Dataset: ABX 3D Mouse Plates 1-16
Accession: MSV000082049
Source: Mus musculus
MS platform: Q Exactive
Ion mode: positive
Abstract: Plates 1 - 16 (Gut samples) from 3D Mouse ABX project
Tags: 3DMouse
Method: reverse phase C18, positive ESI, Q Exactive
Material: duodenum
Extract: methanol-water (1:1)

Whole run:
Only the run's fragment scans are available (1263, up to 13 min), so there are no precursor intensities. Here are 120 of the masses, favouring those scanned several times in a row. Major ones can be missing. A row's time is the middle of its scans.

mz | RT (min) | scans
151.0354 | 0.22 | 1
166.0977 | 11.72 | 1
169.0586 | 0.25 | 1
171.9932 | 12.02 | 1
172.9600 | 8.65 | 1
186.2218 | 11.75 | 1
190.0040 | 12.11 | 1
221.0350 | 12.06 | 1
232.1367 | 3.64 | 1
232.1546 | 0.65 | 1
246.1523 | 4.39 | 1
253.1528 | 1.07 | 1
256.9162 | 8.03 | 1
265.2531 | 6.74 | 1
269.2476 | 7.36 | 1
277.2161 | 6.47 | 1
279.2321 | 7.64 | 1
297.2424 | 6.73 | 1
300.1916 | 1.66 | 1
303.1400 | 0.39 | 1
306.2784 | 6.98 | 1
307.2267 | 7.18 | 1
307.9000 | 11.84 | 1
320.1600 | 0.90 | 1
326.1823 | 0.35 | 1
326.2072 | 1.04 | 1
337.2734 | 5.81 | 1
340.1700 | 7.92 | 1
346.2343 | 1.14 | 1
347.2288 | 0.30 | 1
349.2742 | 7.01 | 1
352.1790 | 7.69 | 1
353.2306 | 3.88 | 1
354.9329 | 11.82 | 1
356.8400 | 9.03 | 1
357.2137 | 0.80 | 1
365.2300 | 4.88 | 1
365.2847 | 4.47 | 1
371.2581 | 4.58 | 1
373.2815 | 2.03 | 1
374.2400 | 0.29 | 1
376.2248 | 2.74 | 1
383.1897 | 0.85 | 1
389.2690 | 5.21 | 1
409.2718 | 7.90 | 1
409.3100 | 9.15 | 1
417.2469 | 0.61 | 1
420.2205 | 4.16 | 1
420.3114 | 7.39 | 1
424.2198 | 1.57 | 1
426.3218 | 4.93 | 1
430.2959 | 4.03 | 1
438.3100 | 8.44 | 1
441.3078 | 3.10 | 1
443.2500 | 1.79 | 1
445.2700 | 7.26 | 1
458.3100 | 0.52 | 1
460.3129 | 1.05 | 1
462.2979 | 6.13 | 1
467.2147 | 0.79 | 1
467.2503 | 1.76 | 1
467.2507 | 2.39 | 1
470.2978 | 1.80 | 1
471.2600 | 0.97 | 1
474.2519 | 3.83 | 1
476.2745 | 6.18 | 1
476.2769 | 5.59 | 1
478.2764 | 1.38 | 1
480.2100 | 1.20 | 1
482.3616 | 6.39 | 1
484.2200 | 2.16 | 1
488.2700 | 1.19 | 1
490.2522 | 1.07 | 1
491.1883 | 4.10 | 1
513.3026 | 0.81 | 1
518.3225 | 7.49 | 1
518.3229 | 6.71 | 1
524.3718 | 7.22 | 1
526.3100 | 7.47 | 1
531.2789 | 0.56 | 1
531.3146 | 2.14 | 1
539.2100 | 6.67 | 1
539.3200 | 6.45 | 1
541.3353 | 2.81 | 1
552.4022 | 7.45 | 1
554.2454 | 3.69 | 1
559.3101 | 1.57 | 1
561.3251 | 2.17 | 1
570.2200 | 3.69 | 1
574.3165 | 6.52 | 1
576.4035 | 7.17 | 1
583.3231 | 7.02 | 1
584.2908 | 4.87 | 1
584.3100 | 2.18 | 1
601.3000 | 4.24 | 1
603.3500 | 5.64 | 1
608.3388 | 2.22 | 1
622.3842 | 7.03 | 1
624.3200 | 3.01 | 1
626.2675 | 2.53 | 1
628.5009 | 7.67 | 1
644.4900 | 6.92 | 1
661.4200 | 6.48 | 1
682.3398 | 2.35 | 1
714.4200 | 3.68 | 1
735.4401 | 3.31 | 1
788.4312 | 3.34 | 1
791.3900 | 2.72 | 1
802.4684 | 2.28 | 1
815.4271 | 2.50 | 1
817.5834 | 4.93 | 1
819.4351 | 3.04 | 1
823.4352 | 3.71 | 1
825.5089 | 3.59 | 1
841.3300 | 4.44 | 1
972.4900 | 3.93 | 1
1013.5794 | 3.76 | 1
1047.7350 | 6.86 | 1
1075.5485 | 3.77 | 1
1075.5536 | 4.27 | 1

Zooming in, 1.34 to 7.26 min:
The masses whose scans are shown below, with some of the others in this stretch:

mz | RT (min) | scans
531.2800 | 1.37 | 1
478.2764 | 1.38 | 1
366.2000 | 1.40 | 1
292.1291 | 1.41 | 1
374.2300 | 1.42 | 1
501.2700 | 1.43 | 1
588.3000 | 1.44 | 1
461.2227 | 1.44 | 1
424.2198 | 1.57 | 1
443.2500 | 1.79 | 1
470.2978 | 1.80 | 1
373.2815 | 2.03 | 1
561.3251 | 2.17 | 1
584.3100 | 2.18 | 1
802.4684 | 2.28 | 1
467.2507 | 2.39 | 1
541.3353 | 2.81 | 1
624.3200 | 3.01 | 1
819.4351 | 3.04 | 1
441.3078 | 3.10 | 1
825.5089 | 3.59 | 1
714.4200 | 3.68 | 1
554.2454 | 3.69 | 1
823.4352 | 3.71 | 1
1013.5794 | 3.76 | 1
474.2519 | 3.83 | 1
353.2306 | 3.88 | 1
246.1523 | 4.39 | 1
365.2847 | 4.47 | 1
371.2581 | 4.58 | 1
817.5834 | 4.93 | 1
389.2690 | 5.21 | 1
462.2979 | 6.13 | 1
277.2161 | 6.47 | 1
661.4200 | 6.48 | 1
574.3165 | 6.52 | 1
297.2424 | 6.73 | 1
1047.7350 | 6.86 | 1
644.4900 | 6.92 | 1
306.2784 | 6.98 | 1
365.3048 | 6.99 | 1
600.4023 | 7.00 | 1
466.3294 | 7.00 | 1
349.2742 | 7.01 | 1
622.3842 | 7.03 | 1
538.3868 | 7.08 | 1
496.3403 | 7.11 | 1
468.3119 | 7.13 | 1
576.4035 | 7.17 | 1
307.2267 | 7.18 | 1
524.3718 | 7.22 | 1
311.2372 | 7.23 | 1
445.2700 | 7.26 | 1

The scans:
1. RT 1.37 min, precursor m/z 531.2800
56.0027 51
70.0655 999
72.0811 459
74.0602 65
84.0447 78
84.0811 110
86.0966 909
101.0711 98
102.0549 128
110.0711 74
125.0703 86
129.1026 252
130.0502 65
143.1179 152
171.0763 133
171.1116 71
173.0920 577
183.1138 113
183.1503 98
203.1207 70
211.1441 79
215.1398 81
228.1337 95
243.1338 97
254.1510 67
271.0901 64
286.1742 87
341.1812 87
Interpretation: Small ions: 173.0920 C7H13N2O3+, 171.0763 C7H11N2O3+, 130.0502 C5H8NO3+, 110.0711 C5H8N3+, 102.0549 C4H8NO2+, 101.0711 C4H9N2O+, 86.0966 C5H12N+, 84.0811 C5H10N+, 84.0447 C4H6NO+, 74.0602 C3H8NO+, 72.0811 C4H10N+, 70.0655 C4H8N+. Often a marker: 86.0966 (leucine or isoleucine immonium), 70.0655 (proline immonium); isomers are possible.

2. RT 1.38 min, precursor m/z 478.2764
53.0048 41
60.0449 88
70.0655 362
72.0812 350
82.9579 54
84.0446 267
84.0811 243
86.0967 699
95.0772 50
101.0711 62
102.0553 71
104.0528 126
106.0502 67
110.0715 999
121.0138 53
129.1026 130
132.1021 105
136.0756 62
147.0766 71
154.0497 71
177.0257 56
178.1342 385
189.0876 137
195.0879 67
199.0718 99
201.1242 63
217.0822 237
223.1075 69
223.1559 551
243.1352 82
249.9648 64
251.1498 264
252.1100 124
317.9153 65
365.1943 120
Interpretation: Ion formula probably C21H40N3O9+. This spectrum alone may not be enough to confirm it. (p = 0.60).
Fragment ions: m/z 365.1943 C18H27N3O5+•; m/z 252.1100 C12H16N2O4+•; m/z 251.1498 C11H23O6+; m/z 243.1352 C11H19N2O4+; m/z 223.1075 C11H15N2O3+; m/z 217.0822 C8H13N2O5+; m/z 201.1242 C9H17N2O3+; m/z 199.0718 C8H11N2O4+; m/z 189.0876 C7H13N2O4+; m/z 178.1342 C10H16N3+; m/z 154.0497 C7H8NO3+; m/z 147.0766 C5H11N2O3+; m/z 136.0756 C8H10NO+; m/z 132.1021 C6H14NO2+; m/z 121.0138 C3H5O5+; m/z 110.0715 C5H8N3+; m/z 106.0502 C3H8NO3+; m/z 102.0553 C4H8NO2+; m/z 101.0711 C4H9N2O+; m/z 86.0967 C5H12N+; m/z 84.0811 C5H10N+; m/z 84.0446 C4H6NO+; m/z 72.0812 C4H10N+; m/z 70.0655 C4H8N+; m/z 60.0449 C2H6NO+

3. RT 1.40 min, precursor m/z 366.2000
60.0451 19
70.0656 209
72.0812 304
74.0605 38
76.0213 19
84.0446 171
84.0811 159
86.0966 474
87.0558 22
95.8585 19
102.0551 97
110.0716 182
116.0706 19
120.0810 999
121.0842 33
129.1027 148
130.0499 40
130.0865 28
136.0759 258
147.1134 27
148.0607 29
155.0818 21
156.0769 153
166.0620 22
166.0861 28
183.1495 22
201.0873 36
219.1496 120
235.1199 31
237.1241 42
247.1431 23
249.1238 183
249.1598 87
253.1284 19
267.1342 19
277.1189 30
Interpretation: Ion formula probably C16H29N3NaO5+. Another ion of the same compound would help confirm this. (p = 0.64).
Fragment ions: m/z 249.1598 C14H21N2O2+; m/z 249.1238 C13H17N2O3+; m/z 237.1241 C12H17N2O3+; m/z 219.1496 C13H19N2O+; m/z 156.0769 C6H10N3O2+; m/z 136.0759 C8H10NO+; m/z 130.0499 C5H8NO3+; m/z 120.0810 C8H10N+; m/z 110.0716 C5H8N3+; m/z 102.0551 C4H8NO2+; m/z 86.0966 C5H12N+; m/z 84.0811 C5H10N+; m/z 84.0446 C4H6NO+; m/z 72.0812 C4H10N+; m/z 70.0656 C4H8N+

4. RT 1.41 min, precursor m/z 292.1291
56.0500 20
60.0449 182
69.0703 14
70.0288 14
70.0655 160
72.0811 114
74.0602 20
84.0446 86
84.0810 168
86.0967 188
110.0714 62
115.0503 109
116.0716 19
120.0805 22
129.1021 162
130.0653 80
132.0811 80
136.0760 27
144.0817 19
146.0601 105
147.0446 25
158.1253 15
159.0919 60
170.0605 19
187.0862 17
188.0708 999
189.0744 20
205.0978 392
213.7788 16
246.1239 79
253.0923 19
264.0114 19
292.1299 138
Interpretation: [M+H]+ of C14H17N3O4; probably NC(CO)C(=O)NC(Cc1c[nH]c2ccccc12)C(=O)O or a near isomer. (p = 0.73).
Fragment ions: m/z 292.1299 C14H18N3O4+ precursor; m/z 246.1239 C13H16N3O2+ (loss of CH2O2); m/z 205.0978 C11H13N2O2+ (loss of C3H5NO2); m/z 188.0708 C11H10NO2+; m/z 159.0919 C10H11N2+; m/z 146.0601 C9H8NO+; m/z 132.0811 C9H10N+; m/z 130.0653 C9H8N+; m/z 115.0503 C4H7N2O2+; m/z 110.0714 C5H8N3+; m/z 86.0967 C5H12N+; m/z 84.0810 C5H10N+; m/z 84.0446 C4H6NO+; m/z 72.0811 C4H10N+; m/z 70.0655 C4H8N+; m/z 60.0449 C2H6NO+

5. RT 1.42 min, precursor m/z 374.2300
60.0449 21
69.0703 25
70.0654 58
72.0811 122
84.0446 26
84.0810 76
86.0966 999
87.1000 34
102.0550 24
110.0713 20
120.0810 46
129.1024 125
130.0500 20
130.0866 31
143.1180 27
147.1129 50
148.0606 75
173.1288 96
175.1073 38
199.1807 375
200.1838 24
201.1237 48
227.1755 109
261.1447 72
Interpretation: [M+H]+ of C17H31N3O6; a weak lead is Ile-Ile-Glu, CCC(C)C(N)C(=O)NC(C(=O)NC(CCC(=O)O)C(=O)O)C(C)CC or something close to it. (p = 0.51).
Possible structures for C17H31N3O6 [M+H]+ (probability): Ile-Ile-Glu, CCC(C)C(N)C(=O)NC(C(=O)NC(CCC(=O)O)C(=O)O)C(C)CC (16%); Leu-Leu-Glu, CC(C)CC(N)C(=O)NC(CC(C)C)C(=O)NC(CCC(=O)O)C(=O)O (10%); Ile-Leu-Glu, CCC(C)C(N)C(=O)NC(CC(C)C)C(=O)NC(CCC(=O)O)C(=O)O (7%); Leu-Ile-Glu, CCC(C)C(NC(=O)C(N)CC(C)C)C(=O)NC(CCC(=O)O)C(=O)O (5%); something else (62%)
Fragment ions: m/z 261.1447 C11H21N2O5+; m/z 227.1755 C12H23N2O2+; m/z 201.1237 C9H17N2O3+; m/z 199.1807 C11H23N2O+; m/z 173.1288 C8H17N2O2+; m/z 148.0606 C5H10NO4+; m/z 147.1129 C6H15N2O2+; m/z 120.0810 C8H10N+; m/z 86.0966 C5H12N+; m/z 84.0810 C5H10N+; m/z 72.0811 C4H10N+; m/z 70.0654 C4H8N+

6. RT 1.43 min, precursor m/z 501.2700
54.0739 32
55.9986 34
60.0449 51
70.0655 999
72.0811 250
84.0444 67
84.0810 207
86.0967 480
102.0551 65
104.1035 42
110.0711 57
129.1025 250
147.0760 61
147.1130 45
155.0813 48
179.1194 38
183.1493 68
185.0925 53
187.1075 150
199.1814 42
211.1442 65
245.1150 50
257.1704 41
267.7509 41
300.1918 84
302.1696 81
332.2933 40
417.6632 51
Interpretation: Small ions: 147.0760 C5H11N2O3+, 110.0711 C5H8N3+, 102.0551 C4H8NO2+, 86.0967 C5H12N+, 84.0810 C5H10N+, 84.0444 C4H6NO+, 72.0811 C4H10N+, 70.0655 C4H8N+, 60.0449 C2H6NO+. Often a marker: 86.0967 (leucine or isoleucine immonium), 84.0810 (lysine or pipecolate immonium), 70.0655 (proline immonium); isomers are possible.

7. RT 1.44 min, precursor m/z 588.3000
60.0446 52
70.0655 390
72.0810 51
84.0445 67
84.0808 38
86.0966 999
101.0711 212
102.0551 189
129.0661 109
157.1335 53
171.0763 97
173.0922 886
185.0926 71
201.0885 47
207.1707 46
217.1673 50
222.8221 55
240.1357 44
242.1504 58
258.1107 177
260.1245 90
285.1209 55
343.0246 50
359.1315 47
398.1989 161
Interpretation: Small ions: 173.0922 C7H13N2O3+, 171.0763 C7H11N2O3+, 129.0661 C5H9N2O2+, 102.0551 C4H8NO2+, 101.0711 C4H9N2O+, 86.0966 C5H12N+, 84.0445 C4H6NO+, 72.0810 C4H10N+, 70.0655 C4H8N+, 60.0446 C2H6NO+. Often a marker: 86.0966 (leucine or isoleucine immonium), 70.0655 (proline immonium); isomers are possible.

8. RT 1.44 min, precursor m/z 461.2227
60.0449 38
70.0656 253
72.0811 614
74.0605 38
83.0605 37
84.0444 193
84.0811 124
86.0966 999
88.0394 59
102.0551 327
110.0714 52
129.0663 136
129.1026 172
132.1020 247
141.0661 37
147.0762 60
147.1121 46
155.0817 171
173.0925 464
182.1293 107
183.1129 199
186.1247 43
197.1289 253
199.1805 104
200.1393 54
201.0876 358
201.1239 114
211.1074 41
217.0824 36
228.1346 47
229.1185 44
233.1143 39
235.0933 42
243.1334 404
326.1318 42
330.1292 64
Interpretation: Likely formula C19H32N4O9 ([M+H]+, ion C19H33N4O9+). This scan alone may not settle the call. (p = 0.72).
Fragment ions: m/z 330.1292 C13H20N3O7+; m/z 243.1334 C11H19N2O4+; m/z 235.0933 C8H15N2O6+; m/z 229.1185 C10H17N2O4+; m/z 228.1346 C10H18N3O3+; m/z 211.1074 C10H15N2O3+; m/z 201.1239 C9H17N2O3+; m/z 201.0876 C8H13N2O4+; m/z 200.1393 C9H18N3O2+; m/z 199.1805 C11H23N2O+; m/z 197.1289 C10H17N2O2+; m/z 186.1247 C8H16N3O2+; m/z 183.1129 C9H15N2O2+; m/z 182.1293 C9H16N3O+; m/z 173.0925 C7H13N2O3+; m/z 155.0817 C7H11N2O2+; m/z 147.1121 C6H15N2O2+; m/z 147.0762 C5H11N2O3+; m/z 132.1020 C6H14NO2+; m/z 129.0663 C5H9N2O2+; m/z 110.0714 C5H8N3+; m/z 102.0551 C4H8NO2+; m/z 88.0394 C3H6NO2+; m/z 86.0966 C5H12N+; m/z 84.0811 C5H10N+; m/z 84.0444 C4H6NO+; m/z 72.0811 C4H10N+; m/z 70.0656 C4H8N+

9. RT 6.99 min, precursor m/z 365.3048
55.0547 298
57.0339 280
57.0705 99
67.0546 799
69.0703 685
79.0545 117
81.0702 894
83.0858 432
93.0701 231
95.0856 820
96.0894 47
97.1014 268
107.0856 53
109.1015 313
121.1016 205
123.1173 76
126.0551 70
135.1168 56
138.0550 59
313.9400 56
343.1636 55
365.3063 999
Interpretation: Ion formula probably C23H41O3+. (p = 0.74).
Fragment ions: m/z 365.3063 C23H41O3+ precursor; m/z 135.1168 C10H15+; m/z 123.1173 C9H15+; m/z 121.1016 C9H13+; m/z 109.1015 C8H13+; m/z 107.0856 C8H11+; m/z 97.1014 C7H13+; m/z 95.0856 C7H11+; m/z 93.0701 C7H9+; m/z 83.0858 C6H11+; m/z 81.0702 C6H9+; m/z 79.0545 C6H7+; m/z 69.0703 C5H9+; m/z 67.0546 C5H7+; m/z 57.0705 C4H9+; m/z 57.0339 C3H5O+; m/z 55.0547 C4H7+

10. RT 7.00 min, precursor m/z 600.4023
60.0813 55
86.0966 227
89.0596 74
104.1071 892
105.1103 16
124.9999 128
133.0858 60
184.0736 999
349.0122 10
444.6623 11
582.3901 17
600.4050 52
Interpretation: [M+H]+ of LPC 24:4, C32H58NO7P (rule-based lipid annotation).
Fragment ions: m/z 600.4050 C32H59NO7P+ precursor; m/z 184.0736 C5H15NO4P+; m/z 124.9999 C2H6O4P+; m/z 104.1071 C5H14NO+; m/z 86.0966 C5H12N+; m/z 60.0813 C3H10N+

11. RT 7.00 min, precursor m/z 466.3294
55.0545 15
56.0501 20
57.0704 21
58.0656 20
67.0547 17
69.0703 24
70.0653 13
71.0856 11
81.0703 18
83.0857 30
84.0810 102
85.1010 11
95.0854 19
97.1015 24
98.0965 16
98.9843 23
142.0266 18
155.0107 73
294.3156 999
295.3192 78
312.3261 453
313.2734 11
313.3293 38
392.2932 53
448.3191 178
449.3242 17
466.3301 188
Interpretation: Likely formula C23H48NO6P ([M+H]+, ion C23H49NO6P+). (p = 0.96).
Fragment ions: m/z 466.3301 C23H49NO6P+ precursor; m/z 448.3191 C23H47NO5P+ (loss of H2O); m/z 392.2932 C20H43NO4P+ (loss of C3H6O2); m/z 312.3261 C20H42NO+; m/z 294.3156 C20H40N+; m/z 155.0107 C3H8O5P+; m/z 84.0810 C5H10N+

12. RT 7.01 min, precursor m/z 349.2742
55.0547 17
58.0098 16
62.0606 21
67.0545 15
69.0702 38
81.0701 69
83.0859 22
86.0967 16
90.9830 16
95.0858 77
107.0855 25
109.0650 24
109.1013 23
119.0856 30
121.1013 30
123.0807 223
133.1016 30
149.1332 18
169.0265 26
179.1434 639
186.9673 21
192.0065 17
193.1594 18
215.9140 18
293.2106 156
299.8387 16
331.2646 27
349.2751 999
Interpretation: Ion formula C22H37O3+; adduct and structure open. (p = 1.00).
Fragment ions: m/z 349.2751 C22H37O3+ precursor; m/z 331.2646 C22H35O2+ (loss of H2O); m/z 293.2106 C18H29O3+ (loss of C4H8); m/z 179.1434 C12H19O+; m/z 133.1016 C10H13+; m/z 123.0807 C8H11O+; m/z 121.1013 C9H13+; m/z 119.0856 C9H11+; m/z 95.0858 C7H11+; m/z 81.0701 C6H9+; m/z 69.0702 C5H9+

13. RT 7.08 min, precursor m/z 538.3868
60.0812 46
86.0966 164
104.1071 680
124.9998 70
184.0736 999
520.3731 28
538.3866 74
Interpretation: [M+H]+ of LPC 19:0, C27H56NO7P (rule-based lipid annotation).
Fragment ions: m/z 538.3866 C27H57NO7P+ precursor; m/z 184.0736 C5H15NO4P+; m/z 124.9998 C2H6O4P+; m/z 104.1071 C5H14NO+; m/z 86.0966 C5H12N+; m/z 60.0812 C3H10N+

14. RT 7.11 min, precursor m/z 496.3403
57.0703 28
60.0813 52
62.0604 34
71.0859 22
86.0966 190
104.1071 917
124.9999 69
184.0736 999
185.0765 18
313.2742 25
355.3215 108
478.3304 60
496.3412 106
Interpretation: Ion formula C24H51NO7P+; adduct and structure open. (p = 1.00).
Fragment ions: m/z 496.3412 C24H51NO7P+ precursor; m/z 478.3304 C24H49NO6P+ (loss of H2O); m/z 355.3215 C22H43O3+; m/z 184.0736 C5H15NO4P+; m/z 124.9999 C2H6O4P+; m/z 104.1071 C5H14NO+; m/z 86.0966 C5H12N+; m/z 60.0813 C3H10N+

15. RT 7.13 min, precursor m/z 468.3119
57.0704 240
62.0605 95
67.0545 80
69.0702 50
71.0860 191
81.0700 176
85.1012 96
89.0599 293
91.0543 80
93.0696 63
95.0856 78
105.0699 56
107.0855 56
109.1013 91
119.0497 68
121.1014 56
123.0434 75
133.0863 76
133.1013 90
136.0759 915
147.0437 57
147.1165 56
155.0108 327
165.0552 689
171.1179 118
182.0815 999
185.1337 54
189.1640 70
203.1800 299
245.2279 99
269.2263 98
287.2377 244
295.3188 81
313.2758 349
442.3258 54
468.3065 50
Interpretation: C29H41NO4, [M+H]+: FA 20:4 amide of tyrosine or an isomer (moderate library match).
Fragment ions: m/z 468.3065 C29H42NO4+ precursor; m/z 287.2377 C20H31O+; m/z 269.2263 C20H29+; m/z 245.2279 C18H29+; m/z 203.1800 C15H23+; m/z 189.1640 C14H21+; m/z 185.1337 C14H17+; m/z 182.0815 C9H12NO3+; m/z 171.1179 C13H15+; m/z 165.0552 C9H9O3+; m/z 147.1165 C11H15+; m/z 147.0437 C9H7O2+; m/z 136.0759 C8H10NO+; m/z 133.1013 C10H13+; m/z 123.0434 C7H7O2+; m/z 121.1014 C9H13+; m/z 119.0497 C8H7O+; m/z 109.1013 C8H13+; m/z 107.0855 C8H11+; m/z 105.0699 C8H9+; m/z 95.0856 C7H11+; m/z 93.0696 C7H9+; m/z 91.0543 C7H7+; m/z 85.1012 C6H13+; m/z 81.0700 C6H9+; m/z 71.0860 C5H11+; m/z 67.0545 C5H7+; m/z 57.0704 C4H9+

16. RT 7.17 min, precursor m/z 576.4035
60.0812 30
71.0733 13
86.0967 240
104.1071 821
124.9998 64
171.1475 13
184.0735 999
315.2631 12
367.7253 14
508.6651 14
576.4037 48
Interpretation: Lipid: LPC 22:2 (C30H58NO7P, [M+H]+).
Fragment ions: m/z 576.4037 C30H59NO7P+ precursor; m/z 184.0735 C5H15NO4P+; m/z 124.9998 C2H6O4P+; m/z 104.1071 C5H14NO+; m/z 86.0967 C5H12N+

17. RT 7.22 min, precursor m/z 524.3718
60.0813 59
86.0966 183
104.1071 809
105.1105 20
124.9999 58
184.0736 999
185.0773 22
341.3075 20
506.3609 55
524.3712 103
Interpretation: Level 3: LPC 18:0 | C26H54NO7P | [M+H]+.
Fragment ions: m/z 524.3712 C26H55NO7P+ precursor; m/z 506.3609 C26H53NO6P+ (loss of H2O); m/z 184.0736 C5H15NO4P+; m/z 124.9999 C2H6O4P+; m/z 104.1071 C5H14NO+; m/z 86.0966 C5H12N+; m/z 60.0813 C3H10N+

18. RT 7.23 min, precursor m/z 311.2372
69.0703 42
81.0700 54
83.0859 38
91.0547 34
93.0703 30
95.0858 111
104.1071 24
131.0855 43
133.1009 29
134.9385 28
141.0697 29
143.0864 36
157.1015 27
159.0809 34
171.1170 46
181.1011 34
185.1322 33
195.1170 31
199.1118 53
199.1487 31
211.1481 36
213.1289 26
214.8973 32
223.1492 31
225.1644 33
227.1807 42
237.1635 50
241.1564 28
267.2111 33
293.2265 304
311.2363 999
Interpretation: Ion formula C22H31O+; adduct and structure open. (p = 0.99).
Fragment ions: m/z 311.2363 C22H31O+ precursor; m/z 293.2265 C22H29+ (loss of H2O); m/z 267.2111 C20H27+ (loss of C2H4O); m/z 237.1635 C18H21+ (loss of C4H10O); m/z 227.1807 C17H23+ (loss of C5H8O); m/z 225.1644 C17H21+ (loss of C5H10O); m/z 223.1492 C17H19+ (loss of C5H12O); m/z 211.1481 C16H19+; m/z 199.1487 C15H19+; m/z 199.1118 C14H15O+; m/z 195.1170 C15H15+; m/z 185.1322 C14H17+; m/z 181.1011 C14H13+; m/z 171.1170 C13H15+; m/z 159.0809 C11H11O+; m/z 157.1015 C12H13+; m/z 143.0864 C11H11+; m/z 141.0697 C11H9+; m/z 133.1009 C10H13+; m/z 131.0855 C10H11+; m/z 95.0858 C7H11+; m/z 93.0703 C7H9+; m/z 91.0547 C7H7+; m/z 83.0859 C6H11+; m/z 81.0700 C6H9+; m/z 69.0703 C5H9+

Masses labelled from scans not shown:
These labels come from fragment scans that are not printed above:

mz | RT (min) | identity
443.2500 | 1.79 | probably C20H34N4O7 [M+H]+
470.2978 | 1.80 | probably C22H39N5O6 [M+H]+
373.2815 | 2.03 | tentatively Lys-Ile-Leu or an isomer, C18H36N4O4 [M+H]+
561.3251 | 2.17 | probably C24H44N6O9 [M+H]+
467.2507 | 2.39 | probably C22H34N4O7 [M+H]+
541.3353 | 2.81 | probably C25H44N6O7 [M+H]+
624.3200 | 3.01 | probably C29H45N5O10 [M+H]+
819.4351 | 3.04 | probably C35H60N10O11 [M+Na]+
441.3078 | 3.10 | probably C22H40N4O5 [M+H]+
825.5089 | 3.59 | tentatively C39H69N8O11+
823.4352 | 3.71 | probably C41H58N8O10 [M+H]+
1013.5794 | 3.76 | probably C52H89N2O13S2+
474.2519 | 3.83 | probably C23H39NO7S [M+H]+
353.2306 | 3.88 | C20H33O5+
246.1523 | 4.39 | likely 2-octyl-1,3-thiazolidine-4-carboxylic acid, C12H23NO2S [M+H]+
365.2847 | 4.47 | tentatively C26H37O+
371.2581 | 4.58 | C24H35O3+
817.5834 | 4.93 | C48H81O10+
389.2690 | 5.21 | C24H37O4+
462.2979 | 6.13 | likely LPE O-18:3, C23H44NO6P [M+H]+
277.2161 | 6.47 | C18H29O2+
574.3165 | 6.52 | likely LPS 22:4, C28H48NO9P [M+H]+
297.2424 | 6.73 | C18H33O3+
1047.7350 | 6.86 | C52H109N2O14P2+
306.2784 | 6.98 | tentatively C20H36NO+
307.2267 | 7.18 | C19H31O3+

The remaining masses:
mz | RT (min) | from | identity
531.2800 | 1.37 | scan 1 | not assigned
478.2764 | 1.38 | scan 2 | tentatively C21H40N3O9+
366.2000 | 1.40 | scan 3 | tentatively C16H29N3NaO5+
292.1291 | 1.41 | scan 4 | likely NC(CO)C(=O)NC(Cc1c[nH]c2ccccc12)C(=O)O or an isomer, C14H17N3O4 [M+H]+
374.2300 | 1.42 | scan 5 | tentatively Ile-Ile-Glu or an isomer, C17H31N3O6 [M+H]+
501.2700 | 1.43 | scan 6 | not assigned
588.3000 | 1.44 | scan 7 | not assigned
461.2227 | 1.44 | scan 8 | probably C19H32N4O9 [M+H]+
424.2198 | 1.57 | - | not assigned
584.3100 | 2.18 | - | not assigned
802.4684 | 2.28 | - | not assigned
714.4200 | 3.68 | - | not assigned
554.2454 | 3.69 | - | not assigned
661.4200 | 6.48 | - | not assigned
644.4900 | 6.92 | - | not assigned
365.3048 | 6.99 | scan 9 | tentatively C23H41O3+
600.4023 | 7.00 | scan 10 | LPC 24:4, C32H58NO7P [M+H]+
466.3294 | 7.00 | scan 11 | probably C23H48NO6P [M+H]+
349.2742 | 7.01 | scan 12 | C22H37O3+
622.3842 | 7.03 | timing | probably [M+Na]+ of the molecule that gives 600.4023 (LPC 24:4)
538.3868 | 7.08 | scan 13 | LPC 19:0, C27H56NO7P [M+H]+
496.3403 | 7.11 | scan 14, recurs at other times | C24H51NO7P+ (perhaps background, or a peak's tail)
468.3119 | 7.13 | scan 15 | tentatively FA 20:4 amide of tyrosine or an isomer, C29H41NO4 [M+H]+
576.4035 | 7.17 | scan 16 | LPC 22:2, C30H58NO7P [M+H]+
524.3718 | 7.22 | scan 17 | LPC 18:0, C26H54NO7P [M+H]+
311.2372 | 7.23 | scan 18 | C22H31O+
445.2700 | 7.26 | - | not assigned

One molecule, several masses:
- At 7.00 min, 2 masses probably come from one molecule, LPC 24:4 (C32H58NO7P): 600.4023 [M+H]+ and 622.3842 [M+Na]+.